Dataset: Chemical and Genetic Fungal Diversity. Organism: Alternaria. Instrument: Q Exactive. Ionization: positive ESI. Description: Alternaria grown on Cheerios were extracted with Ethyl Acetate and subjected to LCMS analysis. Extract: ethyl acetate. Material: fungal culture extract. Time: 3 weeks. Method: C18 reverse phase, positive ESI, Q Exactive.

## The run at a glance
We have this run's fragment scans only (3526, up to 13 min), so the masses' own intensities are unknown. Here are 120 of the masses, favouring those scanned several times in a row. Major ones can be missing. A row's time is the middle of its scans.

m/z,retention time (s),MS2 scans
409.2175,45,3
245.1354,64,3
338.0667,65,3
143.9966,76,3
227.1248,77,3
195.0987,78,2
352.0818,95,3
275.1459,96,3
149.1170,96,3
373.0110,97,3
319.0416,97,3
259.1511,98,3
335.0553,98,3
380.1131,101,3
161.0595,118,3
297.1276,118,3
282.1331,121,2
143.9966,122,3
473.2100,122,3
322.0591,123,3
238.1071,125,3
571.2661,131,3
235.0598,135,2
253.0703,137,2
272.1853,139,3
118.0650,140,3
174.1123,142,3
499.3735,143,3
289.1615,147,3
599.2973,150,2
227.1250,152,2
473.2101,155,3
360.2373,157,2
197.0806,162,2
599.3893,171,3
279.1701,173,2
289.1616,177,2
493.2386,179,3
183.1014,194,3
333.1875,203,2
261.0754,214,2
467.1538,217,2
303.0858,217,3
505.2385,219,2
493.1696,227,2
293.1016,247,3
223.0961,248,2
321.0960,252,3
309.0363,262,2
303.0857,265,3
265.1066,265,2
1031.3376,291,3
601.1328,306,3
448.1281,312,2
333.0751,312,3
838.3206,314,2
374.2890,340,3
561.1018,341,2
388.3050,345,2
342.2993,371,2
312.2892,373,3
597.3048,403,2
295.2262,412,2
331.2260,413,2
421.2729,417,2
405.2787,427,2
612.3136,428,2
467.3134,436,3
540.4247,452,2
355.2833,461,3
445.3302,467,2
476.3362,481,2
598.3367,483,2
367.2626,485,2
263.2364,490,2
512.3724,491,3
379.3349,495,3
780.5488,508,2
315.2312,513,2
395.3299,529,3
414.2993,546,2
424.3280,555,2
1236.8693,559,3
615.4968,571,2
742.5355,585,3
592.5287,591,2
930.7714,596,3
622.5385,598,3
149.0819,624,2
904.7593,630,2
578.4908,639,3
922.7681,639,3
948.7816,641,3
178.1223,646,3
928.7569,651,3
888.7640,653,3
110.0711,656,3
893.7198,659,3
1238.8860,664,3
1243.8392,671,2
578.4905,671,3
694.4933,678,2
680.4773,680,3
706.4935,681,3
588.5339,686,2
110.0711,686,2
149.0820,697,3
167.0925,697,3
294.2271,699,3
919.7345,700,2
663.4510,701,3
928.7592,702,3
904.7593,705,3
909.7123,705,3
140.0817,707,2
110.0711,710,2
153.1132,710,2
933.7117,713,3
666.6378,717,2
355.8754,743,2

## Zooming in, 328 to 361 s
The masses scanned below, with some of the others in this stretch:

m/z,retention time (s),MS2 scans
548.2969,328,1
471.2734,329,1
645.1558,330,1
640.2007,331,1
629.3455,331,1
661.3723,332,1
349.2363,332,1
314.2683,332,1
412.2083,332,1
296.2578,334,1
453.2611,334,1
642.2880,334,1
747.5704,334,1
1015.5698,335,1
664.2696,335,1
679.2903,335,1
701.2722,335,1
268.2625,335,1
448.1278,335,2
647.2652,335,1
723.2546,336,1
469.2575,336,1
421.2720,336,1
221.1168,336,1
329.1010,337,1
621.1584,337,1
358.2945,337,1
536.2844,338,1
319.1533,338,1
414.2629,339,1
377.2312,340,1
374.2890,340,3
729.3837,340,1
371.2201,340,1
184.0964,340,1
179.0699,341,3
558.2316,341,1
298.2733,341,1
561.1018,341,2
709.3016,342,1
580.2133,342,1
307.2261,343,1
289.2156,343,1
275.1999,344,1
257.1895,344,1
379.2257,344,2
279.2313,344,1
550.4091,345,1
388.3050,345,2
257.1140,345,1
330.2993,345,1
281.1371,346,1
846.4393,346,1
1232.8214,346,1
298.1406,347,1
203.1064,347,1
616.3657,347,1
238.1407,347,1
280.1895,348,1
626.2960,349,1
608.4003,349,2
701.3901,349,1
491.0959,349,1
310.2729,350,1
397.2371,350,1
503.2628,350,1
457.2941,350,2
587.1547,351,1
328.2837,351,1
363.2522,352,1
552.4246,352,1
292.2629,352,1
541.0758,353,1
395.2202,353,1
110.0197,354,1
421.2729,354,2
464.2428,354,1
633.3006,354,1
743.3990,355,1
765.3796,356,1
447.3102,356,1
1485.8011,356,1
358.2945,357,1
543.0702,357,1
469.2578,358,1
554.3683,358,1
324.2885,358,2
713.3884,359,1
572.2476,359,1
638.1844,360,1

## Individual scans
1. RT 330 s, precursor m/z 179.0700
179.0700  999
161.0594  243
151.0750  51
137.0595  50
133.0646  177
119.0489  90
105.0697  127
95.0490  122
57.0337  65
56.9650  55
Likely formula C10H10O3 ([M+H]+, ion C10H11O3+). (p = 0.88).
Peaks:
- 57.0337 C3H5O+
- 95.0490 C6H7O+
- 105.0697 C8H9+
- 119.0489 C8H7O+
- 133.0646 C9H9O+
- 137.0595 C8H9O2+
- 151.0750 C9H11O2+
- 161.0594 C10H9O2+
- 179.0700 C10H11O3+ precursor

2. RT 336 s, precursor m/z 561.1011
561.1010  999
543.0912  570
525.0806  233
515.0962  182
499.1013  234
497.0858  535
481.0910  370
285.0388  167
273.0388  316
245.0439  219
Ion formula C29H21O12+; adduct and structure open. (p = 0.99).
Peaks:
- 245.0439 C13H9O5+
- 273.0388 C14H9O6+
- 285.0388 C15H9O6+
- 481.0910 C28H17O8+
- 497.0858 C28H17O9+
- 499.1013 C28H19O9+
- 515.0962 C28H19O10+
- 525.0806 C29H17O10+
- 543.0912 C29H19O11+
- 561.1010 C29H21O12+ precursor

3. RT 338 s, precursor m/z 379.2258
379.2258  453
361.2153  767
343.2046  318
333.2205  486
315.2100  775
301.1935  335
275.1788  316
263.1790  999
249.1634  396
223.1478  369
Ion formula C25H31O3+; adduct and structure open. (p = 0.99).
Peaks:
- 223.1478 C17H19+
- 249.1634 C19H21+
- 263.1790 C20H23+
- 275.1788 C21H23+
- 301.1935 C23H25+
- 315.2100 C24H27+
- 333.2205 C24H29O+
- 343.2046 C25H27O+
- 361.2153 C25H29O2+
- 379.2258 C25H31O3+ precursor

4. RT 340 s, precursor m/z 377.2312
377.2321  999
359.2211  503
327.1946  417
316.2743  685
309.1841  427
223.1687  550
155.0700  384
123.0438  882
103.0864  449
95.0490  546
Likely formula C22H32O5 ([M+H]+, ion C22H33O5+). (p = 0.87). Likely class: Prenol lipids.
Peaks:
- 95.0490 C6H7O+
- 123.0438 C7H7O2+
- 155.0700 C8H11O3+
- 223.1687 C14H23O2+
- 309.1841 C21H25O2+
- 327.1946 C21H27O3+
- 359.2211 C22H31O4+
- 377.2321 C22H33O5+ precursor

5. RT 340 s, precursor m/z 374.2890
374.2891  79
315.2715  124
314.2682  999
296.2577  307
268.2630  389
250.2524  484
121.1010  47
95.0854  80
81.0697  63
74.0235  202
Likely formula C20H39NO5 ([M+H]+, ion C20H40NO5+). (p = 0.96). Likely class: Carboxylic acids and derivatives.
Peaks:
- 74.0235 C2H4NO2+
- 81.0697 C6H9+
- 95.0854 C7H11+
- 121.1010 C9H13+
- 250.2524 C17H32N+
- 268.2630 C17H34NO+
- 296.2577 C18H34NO2+
- 314.2682 C18H36NO3+
- 374.2891 C20H40NO5+ precursor
Candidates for C20H39NO5 [M+H]+, with the chance of each:
- 0.12 CCCCCCCCCCCCCC(CC(O)C(N)C(=O)O)OC(C)=O (in silico)
- 0.88 other

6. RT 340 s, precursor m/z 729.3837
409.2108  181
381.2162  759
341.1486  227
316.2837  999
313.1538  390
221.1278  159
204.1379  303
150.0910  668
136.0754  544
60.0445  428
Best ion formula, uncertain: C44H54N2NaO6+. Another ion of the same compound would help confirm this. (p = 0.55).
Peaks:
- 60.0445 C2H6NO+
- 136.0754 C8H10NO+
- 150.0910 C9H12NO+
- 204.1379 C13H18NO+
- 221.1278 C12H17N2O2+
- 313.1538 C18H21N2O3+
- 316.2837 C18H38NO3+
- 341.1486 C19H21N2O4+
- 381.2162 C23H29N2O3+
- 409.2108 C24H29N2O4+

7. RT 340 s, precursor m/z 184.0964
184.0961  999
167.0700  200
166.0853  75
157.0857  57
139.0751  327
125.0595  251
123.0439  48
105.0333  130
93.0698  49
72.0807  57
Ion formula C9H14NO3+; adduct and structure open. (p = 1.00).
Peaks:
- 72.0807 C4H10N+
- 93.0698 C7H9+
- 105.0333 C7H5O+
- 123.0439 C7H7O2+
- 125.0595 C7H9O2+
- 139.0751 C8H11O2+
- 157.0857 C8H13O3+
- 166.0853 C9H12NO2+
- 167.0700 C9H11O3+
- 184.0961 C9H14NO3+ precursor

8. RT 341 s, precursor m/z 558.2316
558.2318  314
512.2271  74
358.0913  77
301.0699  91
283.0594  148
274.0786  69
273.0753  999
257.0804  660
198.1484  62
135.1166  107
Ion formula C29H36NO10+; adduct and structure open. (p = 0.93).
Peaks:
- 135.1166 C10H15+
- 198.1484 C11H20NO2+
- 257.0804 C15H13O4+
- 273.0753 C15H13O5+
- 283.0594 C16H11O5+
- 301.0699 C16H13O6+
- 358.0913 C18H16NO7+
- 512.2271 C28H34NO8+
- 558.2318 C29H36NO10+ precursor

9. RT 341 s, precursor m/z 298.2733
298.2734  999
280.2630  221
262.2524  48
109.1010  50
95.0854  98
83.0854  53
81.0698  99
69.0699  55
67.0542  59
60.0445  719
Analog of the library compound (CCCCCCCCCCCCCCCC(=O)NCC(C)O); mass difference -16.0313, -CH4. Ion C18H36NO2+, neutral C18H35NO2. Treat the relationship as a lead only.
Peaks:
- 60.0445 C2H6NO+
- 67.0542 C5H7+
- 69.0699 C5H9+
- 81.0698 C6H9+
- 83.0854 C6H11+
- 95.0854 C7H11+
- 109.1010 C8H13+
- 280.2630 C18H34NO+
- 298.2734 C18H36NO2+ precursor

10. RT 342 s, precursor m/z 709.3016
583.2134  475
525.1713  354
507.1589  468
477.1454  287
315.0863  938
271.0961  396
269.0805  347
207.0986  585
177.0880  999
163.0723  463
No formula scored well. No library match.

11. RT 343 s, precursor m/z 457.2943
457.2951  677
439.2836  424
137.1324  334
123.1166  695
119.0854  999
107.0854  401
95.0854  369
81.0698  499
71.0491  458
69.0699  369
Ion formula C28H41O5+; adduct and structure open. (p = 0.99).
Peaks:
- 69.0699 C5H9+
- 71.0491 C4H7O+
- 81.0698 C6H9+
- 95.0854 C7H11+
- 107.0854 C8H11+
- 119.0854 C9H11+
- 123.1166 C9H15+
- 137.1324 C10H17+
- 439.2836 C28H39O4+
- 457.2951 C28H41O5+ precursor

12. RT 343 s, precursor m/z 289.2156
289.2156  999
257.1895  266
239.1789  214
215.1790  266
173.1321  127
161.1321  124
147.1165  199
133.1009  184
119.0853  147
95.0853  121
Ion formula C19H29O2+; adduct and structure open. (p = 1.00).
Peaks:
- 95.0853 C7H11+
- 119.0853 C9H11+
- 133.1009 C10H13+
- 147.1165 C11H15+
- 161.1321 C12H17+
- 173.1321 C13H17+
- 215.1790 C16H23+
- 239.1789 C18H23+
- 257.1895 C18H25O+
- 289.2156 C19H29O2+ precursor

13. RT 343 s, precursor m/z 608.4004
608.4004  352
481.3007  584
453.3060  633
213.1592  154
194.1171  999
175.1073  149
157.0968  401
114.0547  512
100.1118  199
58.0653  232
Ion formula C31H54N5O7+; adduct and structure open. (p = 1.00). Likely class: Peptidomimetics.
Peaks:
- 58.0653 C3H8N+
- 100.1118 C6H14N+
- 114.0547 C5H8NO2+
- 157.0968 C7H13N2O2+
- 175.1073 C7H15N2O3+
- 194.1171 C11H16NO2+
- 213.1592 C11H21N2O2+
- 453.3060 C23H41N4O5+
- 481.3007 C24H41N4O6+
- 608.4004 C31H54N5O7+ precursor

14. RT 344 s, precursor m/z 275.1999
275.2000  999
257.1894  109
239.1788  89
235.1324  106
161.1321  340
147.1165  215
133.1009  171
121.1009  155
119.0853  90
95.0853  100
Ion formula C18H27O2+; adduct and structure open. (p = 1.00). Likely class: Fatty Acyls.
Peaks:
- 95.0853 C7H11+
- 119.0853 C9H11+
- 121.1009 C9H13+
- 133.1009 C10H13+
- 147.1165 C11H15+
- 161.1321 C12H17+
- 239.1788 C18H23+
- 257.1894 C18H25O+
- 275.2000 C18H27O2+ precursor

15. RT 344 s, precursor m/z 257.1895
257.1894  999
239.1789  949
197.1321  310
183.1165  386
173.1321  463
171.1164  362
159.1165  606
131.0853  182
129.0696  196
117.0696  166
Ion formula C18H25O+; adduct and structure open. (p = 1.00).
Peaks:
- 117.0696 C9H9+
- 129.0696 C10H9+
- 131.0853 C10H11+
- 159.1165 C12H15+
- 171.1164 C13H15+
- 173.1321 C13H17+
- 183.1165 C14H15+
- 197.1321 C15H17+
- 239.1789 C18H23+
- 257.1894 C18H25O+ precursor

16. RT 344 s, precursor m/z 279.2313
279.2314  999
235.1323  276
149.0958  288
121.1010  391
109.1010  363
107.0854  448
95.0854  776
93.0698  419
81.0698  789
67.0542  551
Ion formula C18H31O2+; adduct and structure open. (p = 1.00). Likely class: Fatty Acyls.
Peaks:
- 67.0542 C5H7+
- 81.0698 C6H9+
- 93.0698 C7H9+
- 95.0854 C7H11+
- 107.0854 C8H11+
- 109.1010 C8H13+
- 121.1010 C9H13+
- 149.0958 C10H13O+
- 279.2314 C18H31O2+ precursor

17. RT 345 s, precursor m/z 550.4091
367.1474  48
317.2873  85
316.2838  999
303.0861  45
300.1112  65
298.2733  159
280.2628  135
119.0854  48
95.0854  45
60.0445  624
Ion formula C32H56NO6+; adduct and structure open. (p = 0.94).
Peaks:
- 60.0445 C2H6NO+
- 95.0854 C7H11+
- 119.0854 C9H11+
- 280.2628 C18H34NO+
- 298.2733 C18H36NO2+
- 316.2838 C18H38NO3+

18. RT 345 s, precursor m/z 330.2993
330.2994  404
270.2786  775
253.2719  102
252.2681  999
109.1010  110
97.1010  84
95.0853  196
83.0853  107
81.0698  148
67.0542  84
Likely formula C19H39NO3 ([M+H]+, ion C19H40NO3+). (p = 0.96).
Peaks:
- 67.0542 C5H7+
- 81.0698 C6H9+
- 83.0853 C6H11+
- 95.0853 C7H11+
- 97.1010 C7H13+
- 109.1010 C8H13+
- 252.2681 C17H34N+
- 270.2786 C17H36NO+
- 330.2994 C19H40NO3+ precursor

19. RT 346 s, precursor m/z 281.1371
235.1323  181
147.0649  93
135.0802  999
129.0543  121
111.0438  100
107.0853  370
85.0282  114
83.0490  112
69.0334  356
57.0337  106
Ion formula C15H21O5+; adduct and structure open. (p = 1.00).
Peaks:
- 57.0337 C3H5O+
- 69.0334 C4H5O+
- 83.0490 C5H7O+
- 85.0282 C4H5O2+
- 107.0853 C8H11+
- 111.0438 C6H7O2+
- 129.0543 C6H9O3+
- 135.0802 C9H11O+
- 147.0649 C6H11O4+
- 235.1323 C14H19O3+
Candidates for C15H22O6 [M+H-H2O]+, with the chance of each:
- 0.27 Cc1ccc(C2OC(CO)C(O)C(C(O)CO)O2)cc1C
- 0.09 Cc1ccc(C2OCC(O)C(C(O)C(O)CO)O2)cc1C
- 0.07 Cc1ccc(C2OCC(O)C(C(O)C(O)CO)O2)c(C)c1
- 0.57 other

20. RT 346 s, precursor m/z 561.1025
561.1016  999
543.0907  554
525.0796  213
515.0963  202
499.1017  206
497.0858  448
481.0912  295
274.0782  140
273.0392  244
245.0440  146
Likely formula C29H20O12 ([M+H]+, ion C29H21O12+). (p = 0.95).
Peaks:
- 245.0440 C13H9O5+
- 273.0392 C14H9O6+
- 481.0912 C28H17O8+
- 497.0858 C28H17O9+
- 499.1017 C28H19O9+
- 515.0963 C28H19O10+
- 525.0796 C29H17O10+
- 543.0907 C29H19O11+
- 561.1016 C29H21O12+ precursor
Candidates for C29H20O12 [M+H]+, with the chance of each:
- 0.13 Alternarlactone B, COc1cc(O)c2c(c1)C1=CC(=O)C3(O)Oc4c(O)cc5oc(=O)c6c(O)cc(OC)cc6c5c4C3C1(C)OC2=O
- 0.10 Verrulactone E, COc1cc(O)c2c(c1)C1=CC(=O)C3(O)c4c(OC)cc(O)c5c(=O)oc6cc(O)c(O)c(c6c45)C3C1(C)OC2=O
- 0.77 other

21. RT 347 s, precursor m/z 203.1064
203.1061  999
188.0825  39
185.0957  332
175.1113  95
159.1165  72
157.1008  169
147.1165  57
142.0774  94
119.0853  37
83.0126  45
Ion formula C13H15O2+; adduct and structure open. May be an in-source fragment. (p = 1.00).
Peaks:
- 83.0126 C4H3O2+
- 119.0853 C9H11+
- 142.0774 C11H10+•
- 147.1165 C11H15+
- 157.1008 C12H13+
- 159.1165 C12H15+
- 175.1113 C12H15O+
- 185.0957 C13H13O+
- 188.0825 C12H12O2+•
- 203.1061 C13H15O2+ precursor

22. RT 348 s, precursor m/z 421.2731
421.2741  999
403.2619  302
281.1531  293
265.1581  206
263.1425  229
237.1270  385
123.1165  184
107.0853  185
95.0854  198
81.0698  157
Ion formula C28H37O3+; adduct and structure open. (p = 0.98).
Peaks:
- 81.0698 C6H9+
- 95.0854 C7H11+
- 107.0853 C8H11+
- 123.1165 C9H15+
- 237.1270 C17H17O+
- 263.1425 C19H19O+
- 265.1581 C19H21O+
- 281.1531 C19H21O2+
- 403.2619 C28H35O2+
- 421.2741 C28H37O3+ precursor

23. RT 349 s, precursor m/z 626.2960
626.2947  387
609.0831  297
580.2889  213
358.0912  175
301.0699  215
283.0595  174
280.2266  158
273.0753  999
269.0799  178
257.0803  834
Candidate ion formulas, none certain: C34H44NO10+ 0.74. Under C34H44NO10+: assigned product ions: 580.2889 C33H42NO8+, 358.0912 C18H16NO7+, 301.0699 C16H13O6+, 283.0595 C16H11O5+, 280.2266 C17H30NO2+, 273.0753 C15H13O5+, 269.0799 C16H13O4+, 257.0803 C15H13O4+. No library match.

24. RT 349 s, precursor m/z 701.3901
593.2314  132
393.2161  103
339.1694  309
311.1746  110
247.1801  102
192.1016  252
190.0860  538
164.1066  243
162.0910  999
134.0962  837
Low-mass fragments fit 164.1066 C10H14NO+, 134.0962 C9H12N+. No formula scored well. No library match.

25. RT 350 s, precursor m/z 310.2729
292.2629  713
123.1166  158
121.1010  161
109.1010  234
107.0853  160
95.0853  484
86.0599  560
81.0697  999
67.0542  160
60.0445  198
Ion formula C19H36NO2+; adduct and structure open. (p = 1.00).
Peaks:
- 60.0445 C2H6NO+
- 67.0542 C5H7+
- 81.0697 C6H9+
- 86.0599 C4H8NO+
- 95.0853 C7H11+
- 107.0853 C8H11+
- 109.1010 C8H13+
- 121.1010 C9H13+
- 123.1166 C9H15+
- 292.2629 C19H34NO+

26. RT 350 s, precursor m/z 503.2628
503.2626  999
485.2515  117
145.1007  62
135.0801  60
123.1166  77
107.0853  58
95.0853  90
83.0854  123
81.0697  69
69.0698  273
Precursor ion composition C28H39O8+; no structure assigned.
Peaks:
- 69.0698 C5H9+
- 81.0697 C6H9+
- 83.0854 C6H11+
- 95.0853 C7H11+
- 107.0853 C8H11+
- 123.1166 C9H15+
- 135.0801 C9H11O+
- 145.1007 C11H13+
- 485.2515 C28H37O7+
- 503.2626 C28H39O8+ precursor

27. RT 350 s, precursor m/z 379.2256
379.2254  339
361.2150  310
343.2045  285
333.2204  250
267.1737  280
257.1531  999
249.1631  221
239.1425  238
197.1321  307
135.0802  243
Ion formula C25H31O3+; adduct and structure open. (p = 0.99).
Peaks:
- 135.0802 C9H11O+
- 197.1321 C15H17+
- 239.1425 C17H19O+
- 249.1631 C19H21+
- 257.1531 C17H21O2+
- 267.1737 C19H23O+
- 333.2204 C24H29O+
- 343.2045 C25H27O+
- 361.2150 C25H29O2+
- 379.2254 C25H31O3+ precursor

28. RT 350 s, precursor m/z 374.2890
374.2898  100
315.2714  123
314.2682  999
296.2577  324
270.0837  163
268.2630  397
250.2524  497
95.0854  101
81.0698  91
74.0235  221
Likely formula C20H39NO5 ([M+H]+, ion C20H40NO5+). (p = 0.96). Likely class: Carboxylic acids and derivatives.
Peaks:
- 74.0235 C2H4NO2+
- 81.0698 C6H9+
- 95.0854 C7H11+
- 250.2524 C17H32N+
- 268.2630 C17H34NO+
- 296.2577 C18H34NO2+
- 314.2682 C18H36NO3+
- 374.2898 C20H40NO5+ precursor
Candidates for C20H39NO5 [M+H]+, with the chance of each:
- 0.12 CCCCCCCCCCCCCC(CC(O)C(N)C(=O)O)OC(C)=O (in silico)
- 0.88 other

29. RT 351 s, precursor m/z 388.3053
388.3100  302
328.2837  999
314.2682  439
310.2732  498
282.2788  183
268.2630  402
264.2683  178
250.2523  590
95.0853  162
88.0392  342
Likely formula C21H41NO5 ([M+H]+, ion C21H42NO5+). (p = 0.85).
Peaks:
- 88.0392 C3H6NO2+
- 95.0853 C7H11+
- 250.2523 C17H32N+
- 264.2683 C18H34N+
- 268.2630 C17H34NO+
- 282.2788 C18H36NO+
- 310.2732 C19H36NO2+
- 314.2682 C18H36NO3+
- 328.2837 C19H38NO3+

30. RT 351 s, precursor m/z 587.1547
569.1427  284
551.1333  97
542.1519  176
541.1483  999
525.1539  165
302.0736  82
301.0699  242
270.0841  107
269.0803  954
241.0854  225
Likely formula C32H26O11 ([M+H]+, ion C32H27O11+). (p = 0.97).
Peaks:
- 241.0854 C15H13O3+
- 269.0803 C16H13O4+
- 301.0699 C16H13O6+
- 525.1539 C31H25O8+
- 541.1483 C31H25O9+
- 551.1333 C32H23O9+
- 569.1427 C32H25O10+
Candidates for C32H26O11 [M+H]+, with the chance of each:
- 0.33 ascomlactone A, COc1cc(O)c2c(c1)C(O)C(c1cc(OC)cc3oc4cc(C)cc(O)c4c(=O)c13)OC(=O)c1c(O)cc(C)cc1O2
- 0.08 Ascomindone A, COc1cc(O)c(Oc2cc(C)cc(O)c2C(=O)O)c(C2=C(c3c(O)cc(C)cc3O)c3c(O)cc(OC)cc3C2=O)c1
- 0.59 other

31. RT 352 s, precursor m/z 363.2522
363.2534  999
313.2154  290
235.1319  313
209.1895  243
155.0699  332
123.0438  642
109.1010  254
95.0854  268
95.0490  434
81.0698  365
Ion formula C22H35O4+; adduct and structure open. (p = 1.00). Likely class: Prenol lipids.
Peaks:
- 81.0698 C6H9+
- 95.0490 C6H7O+
- 95.0854 C7H11+
- 109.1010 C8H13+
- 123.0438 C7H7O2+
- 155.0699 C8H11O3+
- 209.1895 C14H25O+
- 235.1319 C14H19O3+
- 313.2154 C21H29O2+
- 363.2534 C22H35O4+ precursor

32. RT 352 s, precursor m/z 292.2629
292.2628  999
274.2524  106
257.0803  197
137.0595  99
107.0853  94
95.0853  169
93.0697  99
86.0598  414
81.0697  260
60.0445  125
Ion formula C19H34NO+; adduct and structure open. (p = 0.92).
Peaks:
- 60.0445 C2H6NO+
- 81.0697 C6H9+
- 86.0598 C4H8NO+
- 93.0697 C7H9+
- 95.0853 C7H11+
- 107.0853 C8H11+
- 274.2524 C19H32N+
- 292.2628 C19H34NO+ precursor

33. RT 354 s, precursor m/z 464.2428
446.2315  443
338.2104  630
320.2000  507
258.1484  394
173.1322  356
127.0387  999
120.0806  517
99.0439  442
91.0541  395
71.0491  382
Ion formula C28H34NO5+; adduct and structure open. (p = 1.00).
Peaks:
- 71.0491 C4H7O+
- 91.0541 C7H7+
- 99.0439 C5H7O2+
- 120.0806 C8H10N+
- 127.0387 C6H7O3+
- 173.1322 C13H17+
- 258.1484 C16H20NO2+
- 320.2000 C22H26NO+
- 338.2104 C22H28NO2+
- 446.2315 C28H32NO4+

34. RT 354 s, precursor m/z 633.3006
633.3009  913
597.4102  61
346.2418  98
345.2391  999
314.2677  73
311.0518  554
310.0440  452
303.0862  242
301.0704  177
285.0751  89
Likely formula C35H46O9 ([M+Na]+, ion C35H46NaO9+). (p = 0.92).
Peaks:
- 285.0751 C16H13O5+
- 301.0704 C16H13O6+
- 303.0862 C16H15O6+
- 310.0440 C15H11NaO6+•
- 311.0518 C15H12NaO6+
- 345.2391 C20H34NaO3+
- 633.3009 C35H46NaO9+ precursor
Candidates for C35H46O9 [M+Na]+, with the chance of each:
- 0.10 Asperphenalenone M, CC(=CCC1(O)C(=O)c2c(O)cc(C)c3c(O)c(C)c(O)c(c23)C1=O)CCC=C(C)CCC(O)C1(C)CCC(C(C)(C)O)O1
- 0.09 Asperphenalenone E, CC(=CCCC(C)=CCC1(O)C(=O)c2c(O)cc(C)c3c(O)c(C)c(O)c(c23)C1=O)CCC=C(CO)CCC(O)C(C)(C)O
- 0.81 other

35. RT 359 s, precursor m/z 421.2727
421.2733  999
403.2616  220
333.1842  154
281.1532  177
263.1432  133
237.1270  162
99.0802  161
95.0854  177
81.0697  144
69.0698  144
Ion formula C28H37O3+; adduct and structure open. (p = 0.98).
Peaks:
- 69.0698 C5H9+
- 81.0697 C6H9+
- 95.0854 C7H11+
- 99.0802 C6H11O+
- 237.1270 C17H17O+
- 263.1432 C19H19O+
- 281.1532 C19H21O2+
- 333.1842 C23H25O2+
- 403.2616 C28H35O2+
- 421.2733 C28H37O3+ precursor

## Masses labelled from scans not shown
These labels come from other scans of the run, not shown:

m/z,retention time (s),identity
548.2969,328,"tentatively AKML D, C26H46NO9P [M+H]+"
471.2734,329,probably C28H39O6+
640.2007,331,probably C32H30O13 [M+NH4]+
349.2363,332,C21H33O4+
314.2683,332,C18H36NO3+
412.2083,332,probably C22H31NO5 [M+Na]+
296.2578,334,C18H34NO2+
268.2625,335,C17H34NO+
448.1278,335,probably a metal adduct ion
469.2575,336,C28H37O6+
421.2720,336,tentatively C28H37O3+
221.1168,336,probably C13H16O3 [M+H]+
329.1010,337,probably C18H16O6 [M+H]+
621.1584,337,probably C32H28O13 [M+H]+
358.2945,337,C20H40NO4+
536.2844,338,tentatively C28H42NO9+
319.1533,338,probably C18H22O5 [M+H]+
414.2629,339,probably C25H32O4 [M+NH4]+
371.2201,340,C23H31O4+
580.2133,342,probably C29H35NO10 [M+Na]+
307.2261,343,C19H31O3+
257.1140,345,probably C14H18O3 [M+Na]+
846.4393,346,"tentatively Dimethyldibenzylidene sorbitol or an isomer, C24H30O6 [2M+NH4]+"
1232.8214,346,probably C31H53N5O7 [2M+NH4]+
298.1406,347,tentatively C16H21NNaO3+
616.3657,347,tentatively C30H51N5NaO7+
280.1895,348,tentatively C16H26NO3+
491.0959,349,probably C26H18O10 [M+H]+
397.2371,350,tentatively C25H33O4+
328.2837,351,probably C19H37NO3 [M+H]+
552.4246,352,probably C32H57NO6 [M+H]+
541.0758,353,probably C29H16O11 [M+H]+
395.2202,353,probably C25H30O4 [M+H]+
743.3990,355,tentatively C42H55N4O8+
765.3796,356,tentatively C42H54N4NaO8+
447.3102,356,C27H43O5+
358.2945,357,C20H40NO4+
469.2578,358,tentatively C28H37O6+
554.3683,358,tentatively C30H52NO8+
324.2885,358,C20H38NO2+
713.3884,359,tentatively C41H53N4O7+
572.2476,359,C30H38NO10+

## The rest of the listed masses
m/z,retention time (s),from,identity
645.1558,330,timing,probably [M+Na]+ of the molecule that gives 640.2007 (C32H30O13)
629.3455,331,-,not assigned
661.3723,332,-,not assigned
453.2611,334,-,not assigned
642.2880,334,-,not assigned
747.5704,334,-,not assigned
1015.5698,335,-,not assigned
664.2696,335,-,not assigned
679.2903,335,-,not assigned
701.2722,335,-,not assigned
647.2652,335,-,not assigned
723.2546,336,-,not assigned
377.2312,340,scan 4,probably C22H32O5 [M+H]+
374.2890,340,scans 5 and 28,probably C20H39NO5 [M+H]+
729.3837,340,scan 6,tentatively C44H54N2NaO6+
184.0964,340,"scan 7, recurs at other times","C9H14NO3+ (perhaps background, or a peak's tail)"
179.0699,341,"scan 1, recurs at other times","probably C10H10O3 [M+H]+ (perhaps background, or a peak's tail)"
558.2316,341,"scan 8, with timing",probably [M+H]+ of the molecule that gives 580.2133 (C29H35NO10)
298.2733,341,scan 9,C18H36NO2+
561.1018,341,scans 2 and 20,probably C29H20O12 [M+H]+
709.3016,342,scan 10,not assigned
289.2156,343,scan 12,C19H29O2+
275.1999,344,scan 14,C18H27O2+
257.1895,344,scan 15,C18H25O+
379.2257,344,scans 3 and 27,C25H31O3+
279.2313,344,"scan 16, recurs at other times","C18H31O2+ (perhaps background, or a peak's tail)"
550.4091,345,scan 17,C32H56NO6+
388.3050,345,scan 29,probably C21H41NO5 [M+H]+
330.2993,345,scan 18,probably C19H39NO3 [M+H]+
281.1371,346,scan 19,C15H21O5+
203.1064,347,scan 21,C13H15O2+
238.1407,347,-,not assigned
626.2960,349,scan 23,not assigned
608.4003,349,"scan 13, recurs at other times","C31H54N5O7+ (perhaps background, or a peak's tail)"
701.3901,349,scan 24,not assigned
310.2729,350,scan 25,C19H36NO2+
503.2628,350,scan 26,C28H39O8+
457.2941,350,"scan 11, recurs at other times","C28H41O5+ (perhaps background, or a peak's tail)"
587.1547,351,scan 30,probably C32H26O11 [M+H]+
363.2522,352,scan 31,C22H35O4+
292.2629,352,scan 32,C19H34NO+
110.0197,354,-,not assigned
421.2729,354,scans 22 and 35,C28H37O3+
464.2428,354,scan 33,C28H34NO5+
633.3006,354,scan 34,probably C35H46O9 [M+Na]+
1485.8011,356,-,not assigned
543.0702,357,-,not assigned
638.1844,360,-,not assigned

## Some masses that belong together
- At 331 s, 2 masses probably come from one molecule, C32H30O13: 640.2007 [M+NH4]+ and 645.1558 [M+Na]+.
- At 342 s, 2 masses probably come from one molecule, C29H35NO10: 580.2133 [M+Na]+ and 558.2316 [M+H]+.